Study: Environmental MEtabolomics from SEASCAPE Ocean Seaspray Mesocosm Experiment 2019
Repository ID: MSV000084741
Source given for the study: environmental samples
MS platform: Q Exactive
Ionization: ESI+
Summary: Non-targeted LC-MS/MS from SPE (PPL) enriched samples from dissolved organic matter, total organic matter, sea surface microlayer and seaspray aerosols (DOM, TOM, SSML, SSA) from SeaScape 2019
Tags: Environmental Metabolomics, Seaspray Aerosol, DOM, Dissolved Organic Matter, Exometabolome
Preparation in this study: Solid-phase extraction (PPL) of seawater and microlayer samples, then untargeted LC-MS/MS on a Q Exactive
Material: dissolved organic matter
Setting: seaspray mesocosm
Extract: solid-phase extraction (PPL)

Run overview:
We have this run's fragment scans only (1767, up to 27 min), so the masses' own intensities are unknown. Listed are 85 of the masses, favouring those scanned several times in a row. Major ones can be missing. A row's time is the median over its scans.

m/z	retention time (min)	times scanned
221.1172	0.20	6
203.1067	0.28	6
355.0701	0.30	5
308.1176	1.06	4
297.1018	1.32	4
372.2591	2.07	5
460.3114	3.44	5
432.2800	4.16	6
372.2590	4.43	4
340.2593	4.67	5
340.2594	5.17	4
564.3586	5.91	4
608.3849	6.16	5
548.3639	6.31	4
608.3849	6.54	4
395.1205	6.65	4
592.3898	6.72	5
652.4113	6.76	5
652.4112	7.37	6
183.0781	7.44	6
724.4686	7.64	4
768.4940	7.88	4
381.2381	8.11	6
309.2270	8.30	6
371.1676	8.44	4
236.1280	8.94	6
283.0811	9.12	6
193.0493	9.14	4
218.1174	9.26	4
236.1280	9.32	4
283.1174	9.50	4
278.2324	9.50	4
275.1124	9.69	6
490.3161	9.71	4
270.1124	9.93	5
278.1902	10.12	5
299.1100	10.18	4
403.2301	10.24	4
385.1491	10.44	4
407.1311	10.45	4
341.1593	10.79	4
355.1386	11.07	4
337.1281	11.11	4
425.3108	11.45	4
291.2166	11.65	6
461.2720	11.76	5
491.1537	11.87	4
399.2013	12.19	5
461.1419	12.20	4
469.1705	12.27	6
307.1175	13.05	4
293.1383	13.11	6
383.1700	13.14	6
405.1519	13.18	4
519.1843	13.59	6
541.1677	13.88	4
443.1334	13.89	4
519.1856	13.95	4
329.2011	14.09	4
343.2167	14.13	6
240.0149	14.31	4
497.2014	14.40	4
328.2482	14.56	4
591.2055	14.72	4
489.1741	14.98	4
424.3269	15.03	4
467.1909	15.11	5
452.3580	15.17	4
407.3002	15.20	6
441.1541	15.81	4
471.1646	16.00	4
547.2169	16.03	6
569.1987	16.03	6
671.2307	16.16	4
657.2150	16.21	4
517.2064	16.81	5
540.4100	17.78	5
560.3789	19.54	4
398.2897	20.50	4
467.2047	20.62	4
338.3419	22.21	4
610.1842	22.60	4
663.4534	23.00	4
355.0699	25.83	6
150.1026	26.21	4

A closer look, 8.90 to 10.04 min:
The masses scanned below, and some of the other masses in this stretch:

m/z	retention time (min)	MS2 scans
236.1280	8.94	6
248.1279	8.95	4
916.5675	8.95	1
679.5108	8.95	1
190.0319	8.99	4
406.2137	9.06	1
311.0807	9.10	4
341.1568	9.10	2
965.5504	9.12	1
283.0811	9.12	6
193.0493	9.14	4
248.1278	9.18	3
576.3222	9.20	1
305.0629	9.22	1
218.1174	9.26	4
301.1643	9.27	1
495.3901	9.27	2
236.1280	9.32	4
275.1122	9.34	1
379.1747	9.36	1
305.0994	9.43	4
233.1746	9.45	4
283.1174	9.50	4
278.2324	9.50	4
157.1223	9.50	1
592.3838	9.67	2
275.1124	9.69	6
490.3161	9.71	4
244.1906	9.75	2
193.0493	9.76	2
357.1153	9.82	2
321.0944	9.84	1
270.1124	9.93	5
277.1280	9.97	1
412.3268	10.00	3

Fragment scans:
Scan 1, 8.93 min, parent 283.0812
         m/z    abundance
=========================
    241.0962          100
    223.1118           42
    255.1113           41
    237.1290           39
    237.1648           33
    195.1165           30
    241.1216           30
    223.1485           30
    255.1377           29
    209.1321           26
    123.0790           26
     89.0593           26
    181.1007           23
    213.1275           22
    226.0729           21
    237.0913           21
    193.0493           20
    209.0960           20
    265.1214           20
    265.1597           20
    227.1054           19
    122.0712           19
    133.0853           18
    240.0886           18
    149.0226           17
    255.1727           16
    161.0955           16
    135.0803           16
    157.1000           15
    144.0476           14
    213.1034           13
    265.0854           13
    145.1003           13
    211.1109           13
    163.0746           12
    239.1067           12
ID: Composition C13H15O7+; not identified further. A better scan would help confirm this.

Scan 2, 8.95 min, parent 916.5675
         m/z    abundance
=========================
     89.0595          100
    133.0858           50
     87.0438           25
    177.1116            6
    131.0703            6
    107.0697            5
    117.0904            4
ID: [M+NH4]+ of C40H82O21, probably OCCOCCOCCOCCOCCOCCOCCOCCOCCOCCOCCOCCOCCOCCOCCOCCOCCOCCOCCOCCO. (p = 0.77). Class: Organooxygen compounds.
Ranked candidates for C40H82O21 [M+NH4]+: OCCOCCOCCOCCOCCOCCOCCOCCOCCOCCOCCOCCOCCOCCOCCOCCOCCOCCOCCOCCO 0.77; none of these 0.23
Assigned peaks: 87.0438 C4H7O2+; 89.0595 C4H9O2+ (piece *CCOCCO); 107.0697 C4H11O3+ (piece *OCCOCCO); 117.0904 C6H13O2+; 131.0703 C6H11O3+; 133.0858 C6H13O3+ (piece *CCOCCOCCO); 177.1116 C8H17O4+ (piece *CCOCCOCCOCCO)

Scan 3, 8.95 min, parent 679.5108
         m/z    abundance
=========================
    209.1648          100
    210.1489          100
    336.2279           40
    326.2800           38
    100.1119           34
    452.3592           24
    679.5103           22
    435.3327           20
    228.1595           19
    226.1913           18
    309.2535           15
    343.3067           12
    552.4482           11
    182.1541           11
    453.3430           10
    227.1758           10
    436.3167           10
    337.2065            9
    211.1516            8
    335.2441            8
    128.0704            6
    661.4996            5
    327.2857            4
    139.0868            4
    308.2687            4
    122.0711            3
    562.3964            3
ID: [M+H]+ of C36H66N6O6; a weak lead is O=C1CCCCC(=O)NCCCCCCNC(=O)CCCCC(=O)NCCCCCCNC(=O)CCCCC(=O)NCCCCCCN1 or something close to it. (p = 0.51). Class: Lactams.
Ranked candidates for C36H66N6O6 [M+H]+: O=C1CCCCC(=O)NCCCCCCNC(=O)CCCCC(=O)NCCCCCCNC(=O)CCCCC(=O)NCCCCCCN1 0.35; none of these 0.65
Assigned peaks: 100.1119 C6H14N+; 128.0704 C6H10NO2+; 182.1541 C11H20NO+; 209.1648 C12H21N2O+; 210.1489 C12H20NO2+; 226.1913 C12H24N3O+; 227.1758 C12H23N2O2+; 228.1595 C12H22NO3+; 309.2535 C18H33N2O2+; 326.2800 C18H36N3O2+; 335.2441 C18H31N4O2+; 336.2279 C18H30N3O3+; 343.3067 C18H39N4O2+; 435.3327 C24H43N4O3+; 436.3167 C24H42N3O4+; 452.3592 C24H46N5O3+; 453.3430 C24H45N4O4+; 552.4482 C30H58N5O4+; 661.4996 C36H65N6O5+; 679.5103 precursor

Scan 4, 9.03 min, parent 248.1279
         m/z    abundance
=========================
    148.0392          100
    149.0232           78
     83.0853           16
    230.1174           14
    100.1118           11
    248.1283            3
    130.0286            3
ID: [M+H]+ of C14H17NO3, probably 2-(cyclohexylcarbamoyl)benzoic acid, O=C(O)c1ccccc1C(=O)NC1CCCCC1. (p = 0.76). Class: Benzene and substituted derivatives.
Ranked candidates for C14H17NO3 [M+H]+: 2-(cyclohexylcarbamoyl)benzoic acid, O=C(O)c1ccccc1C(=O)NC1CCCCC1 0.76; none of these 0.24
Assigned peaks: 83.0853 C6H11+ (piece *C1CCCCC1); 100.1118 C6H14N+ (piece *NC1CCCCC1); 148.0392 C8H6NO2+; 149.0232 C8H5O3+ (piece *C(=O)c1ccccc1C(=O)O); 230.1174 C14H16NO2+; 248.1283 precursor

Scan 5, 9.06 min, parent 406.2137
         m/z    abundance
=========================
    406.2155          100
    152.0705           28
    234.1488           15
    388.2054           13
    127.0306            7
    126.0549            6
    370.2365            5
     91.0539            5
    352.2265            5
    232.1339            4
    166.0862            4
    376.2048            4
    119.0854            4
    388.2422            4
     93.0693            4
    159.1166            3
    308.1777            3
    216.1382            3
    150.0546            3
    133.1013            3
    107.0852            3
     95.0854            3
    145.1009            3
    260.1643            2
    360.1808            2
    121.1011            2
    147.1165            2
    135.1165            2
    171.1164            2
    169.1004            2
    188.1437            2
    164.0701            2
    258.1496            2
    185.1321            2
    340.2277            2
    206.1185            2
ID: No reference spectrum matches. Formula: undetermined. Neutral losses: HCl to 370.2365. By mass alone: 171.1164 C13H15+, 169.1004 C13H13+, 166.0862 C9H12NO2+, 159.1166 C12H15+, 152.0705 C8H10NO2+, 147.1165 C11H15+, 145.1009 C11H13+, 135.1165 C10H15+, 133.1013 C10H13+, 126.0549 C6H8NO2+, 121.1011 C9H13+, 119.0854 C9H11+, 107.0852 C8H11+, 95.0854 C7H11+, 93.0693 C7H9+, 91.0539 C7H7+.

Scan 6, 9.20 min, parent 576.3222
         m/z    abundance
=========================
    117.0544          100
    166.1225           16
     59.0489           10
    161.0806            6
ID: [M+NH4]+ of C24H46O14; best candidate, uncertain: COC(=O)COCCOCCOCCOCCOCCOCCOCCOCCOCCOCC(=O)OC. (p = 0.57).
Ranked candidates for C24H46O14 [M+NH4]+: COC(=O)COCCOCCOCCOCCOCCOCCOCCOCCOCCOCC(=O)OC 0.57; O=C(O)CCOCCOCCOCCOCCOCCOCCOCCOCCOCCOCCC(=O)O 0.08; none of these 0.35
Assigned peaks: 59.0489 C3H7O+; 117.0544 C5H9O3+; 161.0806 C7H13O4+; 166.1225 C10H16NO+

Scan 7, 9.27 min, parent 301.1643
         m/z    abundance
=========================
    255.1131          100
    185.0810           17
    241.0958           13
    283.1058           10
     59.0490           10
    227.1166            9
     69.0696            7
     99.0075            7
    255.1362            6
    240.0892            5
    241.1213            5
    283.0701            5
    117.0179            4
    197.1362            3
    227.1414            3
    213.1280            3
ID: Tentative composition C15H25O6+. A better scan would help confirm this. Some main peaks are unassigned, so the spectrum may be mixed.

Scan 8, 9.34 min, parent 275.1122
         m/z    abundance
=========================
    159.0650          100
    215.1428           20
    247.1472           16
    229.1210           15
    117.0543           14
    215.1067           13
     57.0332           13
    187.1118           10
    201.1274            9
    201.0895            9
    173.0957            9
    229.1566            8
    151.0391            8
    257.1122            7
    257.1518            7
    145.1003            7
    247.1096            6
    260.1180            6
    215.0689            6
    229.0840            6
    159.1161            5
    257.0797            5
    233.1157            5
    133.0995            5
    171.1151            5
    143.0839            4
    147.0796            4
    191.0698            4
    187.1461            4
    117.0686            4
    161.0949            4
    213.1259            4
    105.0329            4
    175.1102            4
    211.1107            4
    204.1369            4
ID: Tentative composition C12H19O7+. (p = 0.57).
Ranked candidates for C12H18O7 [M+H]+: 2,3-diacetyloxypropyl 4-oxopentanoate, CC(=O)CCC(=O)OCC(COC(C)=O)OC(C)=O 0.09; CC(=O)CCC(=O)OC(COC(C)=O)COC(C)=O (in silico) 0.08; none of these 0.83
Assigned peaks: 57.0332 C3H5O+; 105.0329 C7H5O+; 117.0543 C5H9O3+; 145.1003 C11H13+; 147.0796 C10H11O+; 151.0391 C8H7O3+; 159.0650 C7H11O4+; 161.0949 C11H13O+; 191.0698 C11H11O3+

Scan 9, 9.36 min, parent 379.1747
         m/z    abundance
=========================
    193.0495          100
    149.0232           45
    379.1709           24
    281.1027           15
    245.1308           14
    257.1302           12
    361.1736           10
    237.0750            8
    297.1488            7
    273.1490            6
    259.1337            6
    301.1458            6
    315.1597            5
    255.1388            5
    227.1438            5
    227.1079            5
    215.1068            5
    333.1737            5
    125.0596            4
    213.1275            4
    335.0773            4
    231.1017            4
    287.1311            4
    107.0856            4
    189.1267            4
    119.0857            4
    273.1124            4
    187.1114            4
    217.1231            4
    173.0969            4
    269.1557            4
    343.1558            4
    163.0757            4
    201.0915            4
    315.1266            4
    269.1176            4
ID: Ion C20H27O7+, likely [M+H]+ of C20H26O7; structure open. (p = 0.73).
Assigned peaks: 107.0856 C8H11+; 119.0857 C9H11+; 125.0596 C7H9O2+; 149.0232 C8H5O3+; 187.1114 C13H15O+; 189.1267 C13H17O+; 193.0495 C10H9O4+; 213.1275 C15H17O+; 215.1068 C14H15O2+; 231.1017 C14H15O3+; 237.0750 C12H13O5+; 273.1124 C16H17O4+; 273.1490 C17H21O3+; 297.1488 C19H21O3+; 315.1597 C19H23O4+; 379.1709 precursor

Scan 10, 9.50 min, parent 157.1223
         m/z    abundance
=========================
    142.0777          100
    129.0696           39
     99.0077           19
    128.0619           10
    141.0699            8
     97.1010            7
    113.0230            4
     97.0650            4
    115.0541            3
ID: Ion C9H17O2+, likely [M+H]+ of C9H16O2; structure open.

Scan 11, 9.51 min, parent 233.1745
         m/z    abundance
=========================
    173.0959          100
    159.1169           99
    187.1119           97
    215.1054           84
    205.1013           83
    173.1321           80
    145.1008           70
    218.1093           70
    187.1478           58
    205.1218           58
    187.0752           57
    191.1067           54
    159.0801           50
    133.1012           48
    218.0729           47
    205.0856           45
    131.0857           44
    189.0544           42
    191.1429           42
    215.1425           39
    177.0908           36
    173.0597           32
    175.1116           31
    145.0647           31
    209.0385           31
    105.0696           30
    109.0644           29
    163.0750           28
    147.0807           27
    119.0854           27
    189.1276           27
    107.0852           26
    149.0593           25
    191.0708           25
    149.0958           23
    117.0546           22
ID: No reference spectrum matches. Formula: undetermined. By mass alone: 117.0546 C5H9O3+.

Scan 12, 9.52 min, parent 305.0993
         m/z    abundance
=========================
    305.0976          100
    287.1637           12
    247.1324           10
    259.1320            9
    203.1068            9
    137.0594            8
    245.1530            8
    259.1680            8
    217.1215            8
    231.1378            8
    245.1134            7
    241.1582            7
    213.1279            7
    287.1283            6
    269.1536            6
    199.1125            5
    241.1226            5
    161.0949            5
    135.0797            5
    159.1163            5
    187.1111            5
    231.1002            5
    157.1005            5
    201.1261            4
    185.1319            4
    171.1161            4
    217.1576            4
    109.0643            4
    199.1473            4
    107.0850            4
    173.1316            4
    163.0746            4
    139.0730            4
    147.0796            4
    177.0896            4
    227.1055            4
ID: Tentative composition C14H18NaO6+. A better scan would help confirm this.

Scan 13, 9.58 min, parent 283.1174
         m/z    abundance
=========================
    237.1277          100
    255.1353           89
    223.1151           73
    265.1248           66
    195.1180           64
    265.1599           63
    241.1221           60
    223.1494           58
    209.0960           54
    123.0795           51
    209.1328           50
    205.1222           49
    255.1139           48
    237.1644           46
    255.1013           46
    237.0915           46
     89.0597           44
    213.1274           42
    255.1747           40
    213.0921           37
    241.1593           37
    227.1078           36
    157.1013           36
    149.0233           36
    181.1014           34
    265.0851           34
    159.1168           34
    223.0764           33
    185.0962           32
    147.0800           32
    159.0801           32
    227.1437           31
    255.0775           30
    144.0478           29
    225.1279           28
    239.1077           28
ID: Tentative composition C14H19O6+. A better scan would help confirm this.

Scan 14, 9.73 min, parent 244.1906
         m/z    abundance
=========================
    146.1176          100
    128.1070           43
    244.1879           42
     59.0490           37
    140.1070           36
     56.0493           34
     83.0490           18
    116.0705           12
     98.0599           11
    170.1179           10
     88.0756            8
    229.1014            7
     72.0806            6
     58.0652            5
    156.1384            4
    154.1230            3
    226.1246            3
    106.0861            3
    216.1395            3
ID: [M+H]+ of C13H25NO3; best candidate, uncertain: CC(C)(O)CON1C(C)(C)CC(=O)CC1(C)C. (p = 0.63).
Ranked candidates for C13H25NO3 [M+H]+: CC(C)(O)CON1C(C)(C)CC(=O)CC1(C)C 0.63; CC(C)(O)CON1CCC(=O)C(C)(C)C1(C)C 0.07; none of these 0.30
Assigned peaks: 56.0493 C3H6N+; 58.0652 C3H8N+; 59.0490 C3H7O+; 72.0806 C4H10N+; 83.0490 C5H7O+; 88.0756 C4H10NO+; 98.0599 C5H8NO+; 116.0705 C5H10NO2+; 128.1070 C7H14NO+; 140.1070 C8H14NO+; 146.1176 C7H16NO2+; 156.1384 C9H18NO+; 170.1179 C9H16NO2+; 244.1879 precursor

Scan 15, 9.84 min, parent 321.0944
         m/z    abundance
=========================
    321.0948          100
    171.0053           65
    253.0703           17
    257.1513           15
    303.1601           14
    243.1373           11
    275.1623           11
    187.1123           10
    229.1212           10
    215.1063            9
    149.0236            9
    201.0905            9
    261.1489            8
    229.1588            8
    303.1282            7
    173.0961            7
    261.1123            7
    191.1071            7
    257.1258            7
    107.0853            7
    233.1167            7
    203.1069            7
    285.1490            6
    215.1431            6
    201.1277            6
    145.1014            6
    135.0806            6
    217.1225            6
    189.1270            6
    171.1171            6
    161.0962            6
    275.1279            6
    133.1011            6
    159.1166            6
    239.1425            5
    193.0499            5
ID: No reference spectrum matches. Formula: undetermined. By mass alone: 135.0806 C9H11O+, 133.1011 C10H13+, 107.0853 C8H11+.

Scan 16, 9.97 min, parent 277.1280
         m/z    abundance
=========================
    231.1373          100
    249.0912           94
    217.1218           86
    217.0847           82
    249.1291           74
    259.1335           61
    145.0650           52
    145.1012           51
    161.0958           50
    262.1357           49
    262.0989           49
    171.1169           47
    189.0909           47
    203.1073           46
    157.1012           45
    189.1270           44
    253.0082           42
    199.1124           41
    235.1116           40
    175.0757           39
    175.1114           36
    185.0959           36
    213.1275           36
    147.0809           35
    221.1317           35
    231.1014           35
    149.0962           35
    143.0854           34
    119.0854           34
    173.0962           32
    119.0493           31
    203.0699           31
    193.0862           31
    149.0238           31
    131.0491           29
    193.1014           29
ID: Composition C12H21O7+; not identified further. A better scan would help confirm this.

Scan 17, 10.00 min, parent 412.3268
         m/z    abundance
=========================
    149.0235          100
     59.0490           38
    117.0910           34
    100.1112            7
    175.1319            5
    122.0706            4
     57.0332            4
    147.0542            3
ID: Ion C20H46NO7+, likely [M+NH4]+ of C20H42O7; structure open.

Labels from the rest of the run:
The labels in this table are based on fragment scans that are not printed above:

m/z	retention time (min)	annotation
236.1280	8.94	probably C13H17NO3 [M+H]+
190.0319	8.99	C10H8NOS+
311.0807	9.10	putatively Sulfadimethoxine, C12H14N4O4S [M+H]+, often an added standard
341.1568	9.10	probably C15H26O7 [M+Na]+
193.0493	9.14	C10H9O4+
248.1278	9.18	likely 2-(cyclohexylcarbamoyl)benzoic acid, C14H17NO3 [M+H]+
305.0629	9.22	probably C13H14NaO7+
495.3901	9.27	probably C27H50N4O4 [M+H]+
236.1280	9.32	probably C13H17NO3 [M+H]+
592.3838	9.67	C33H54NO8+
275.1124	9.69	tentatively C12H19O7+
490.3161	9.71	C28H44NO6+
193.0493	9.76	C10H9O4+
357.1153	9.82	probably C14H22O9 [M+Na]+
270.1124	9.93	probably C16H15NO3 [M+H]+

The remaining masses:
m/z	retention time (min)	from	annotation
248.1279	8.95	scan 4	likely 2-(cyclohexylcarbamoyl)benzoic acid, C14H17NO3 [M+H]+
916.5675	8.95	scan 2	likely OCCOCCOCCOCCOCCOCCOCCOCCOCCOCCOCCOCCOCCOCCOCCOCCOCCOCCOCCOCCO, C40H82O21 [M+NH4]+, usually a lab contaminant
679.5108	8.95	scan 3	tentatively O=C1CCCCC(=O)NCCCCCCNC(=O)CCCCC(=O)NCCCCCCNC(=O)CCCCC(=O)NCCCCCCN1 or an isomer, C36H66N6O6 [M+H]+, usually a lab contaminant
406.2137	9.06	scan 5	no label
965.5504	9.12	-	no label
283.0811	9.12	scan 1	probably C13H15O7+
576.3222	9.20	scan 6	tentatively COC(=O)COCCOCCOCCOCCOCCOCCOCCOCCOCCOCC(=O)OC, C24H46O14 [M+NH4]+, usually a lab contaminant
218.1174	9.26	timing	probably [M+H-H2O]+ of the molecule that gives 236.1280 (C13H17NO3)
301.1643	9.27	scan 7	tentatively C15H25O6+ (the spectrum may be mixed)
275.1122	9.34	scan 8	tentatively C12H19O7+
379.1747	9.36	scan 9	probably C20H26O7 [M+H]+
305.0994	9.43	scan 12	tentatively C14H18NaO6+
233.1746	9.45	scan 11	no label
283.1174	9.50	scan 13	tentatively C14H19O6+
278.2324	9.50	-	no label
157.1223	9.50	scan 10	probably C9H16O2 [M+H]+
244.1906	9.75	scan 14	tentatively CC(C)(O)CON1C(C)(C)CC(=O)CC1(C)C, C13H25NO3 [M+H]+, usually a lab contaminant
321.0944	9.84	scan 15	no label
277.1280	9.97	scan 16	probably C12H21O7+
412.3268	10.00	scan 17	probably C20H42O7 [M+NH4]+

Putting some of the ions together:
- At 9.32 min, 2 masses probably come from one molecule, C13H17NO3: 236.1280 [M+H]+ and 218.1174 [M+H-H2O]+.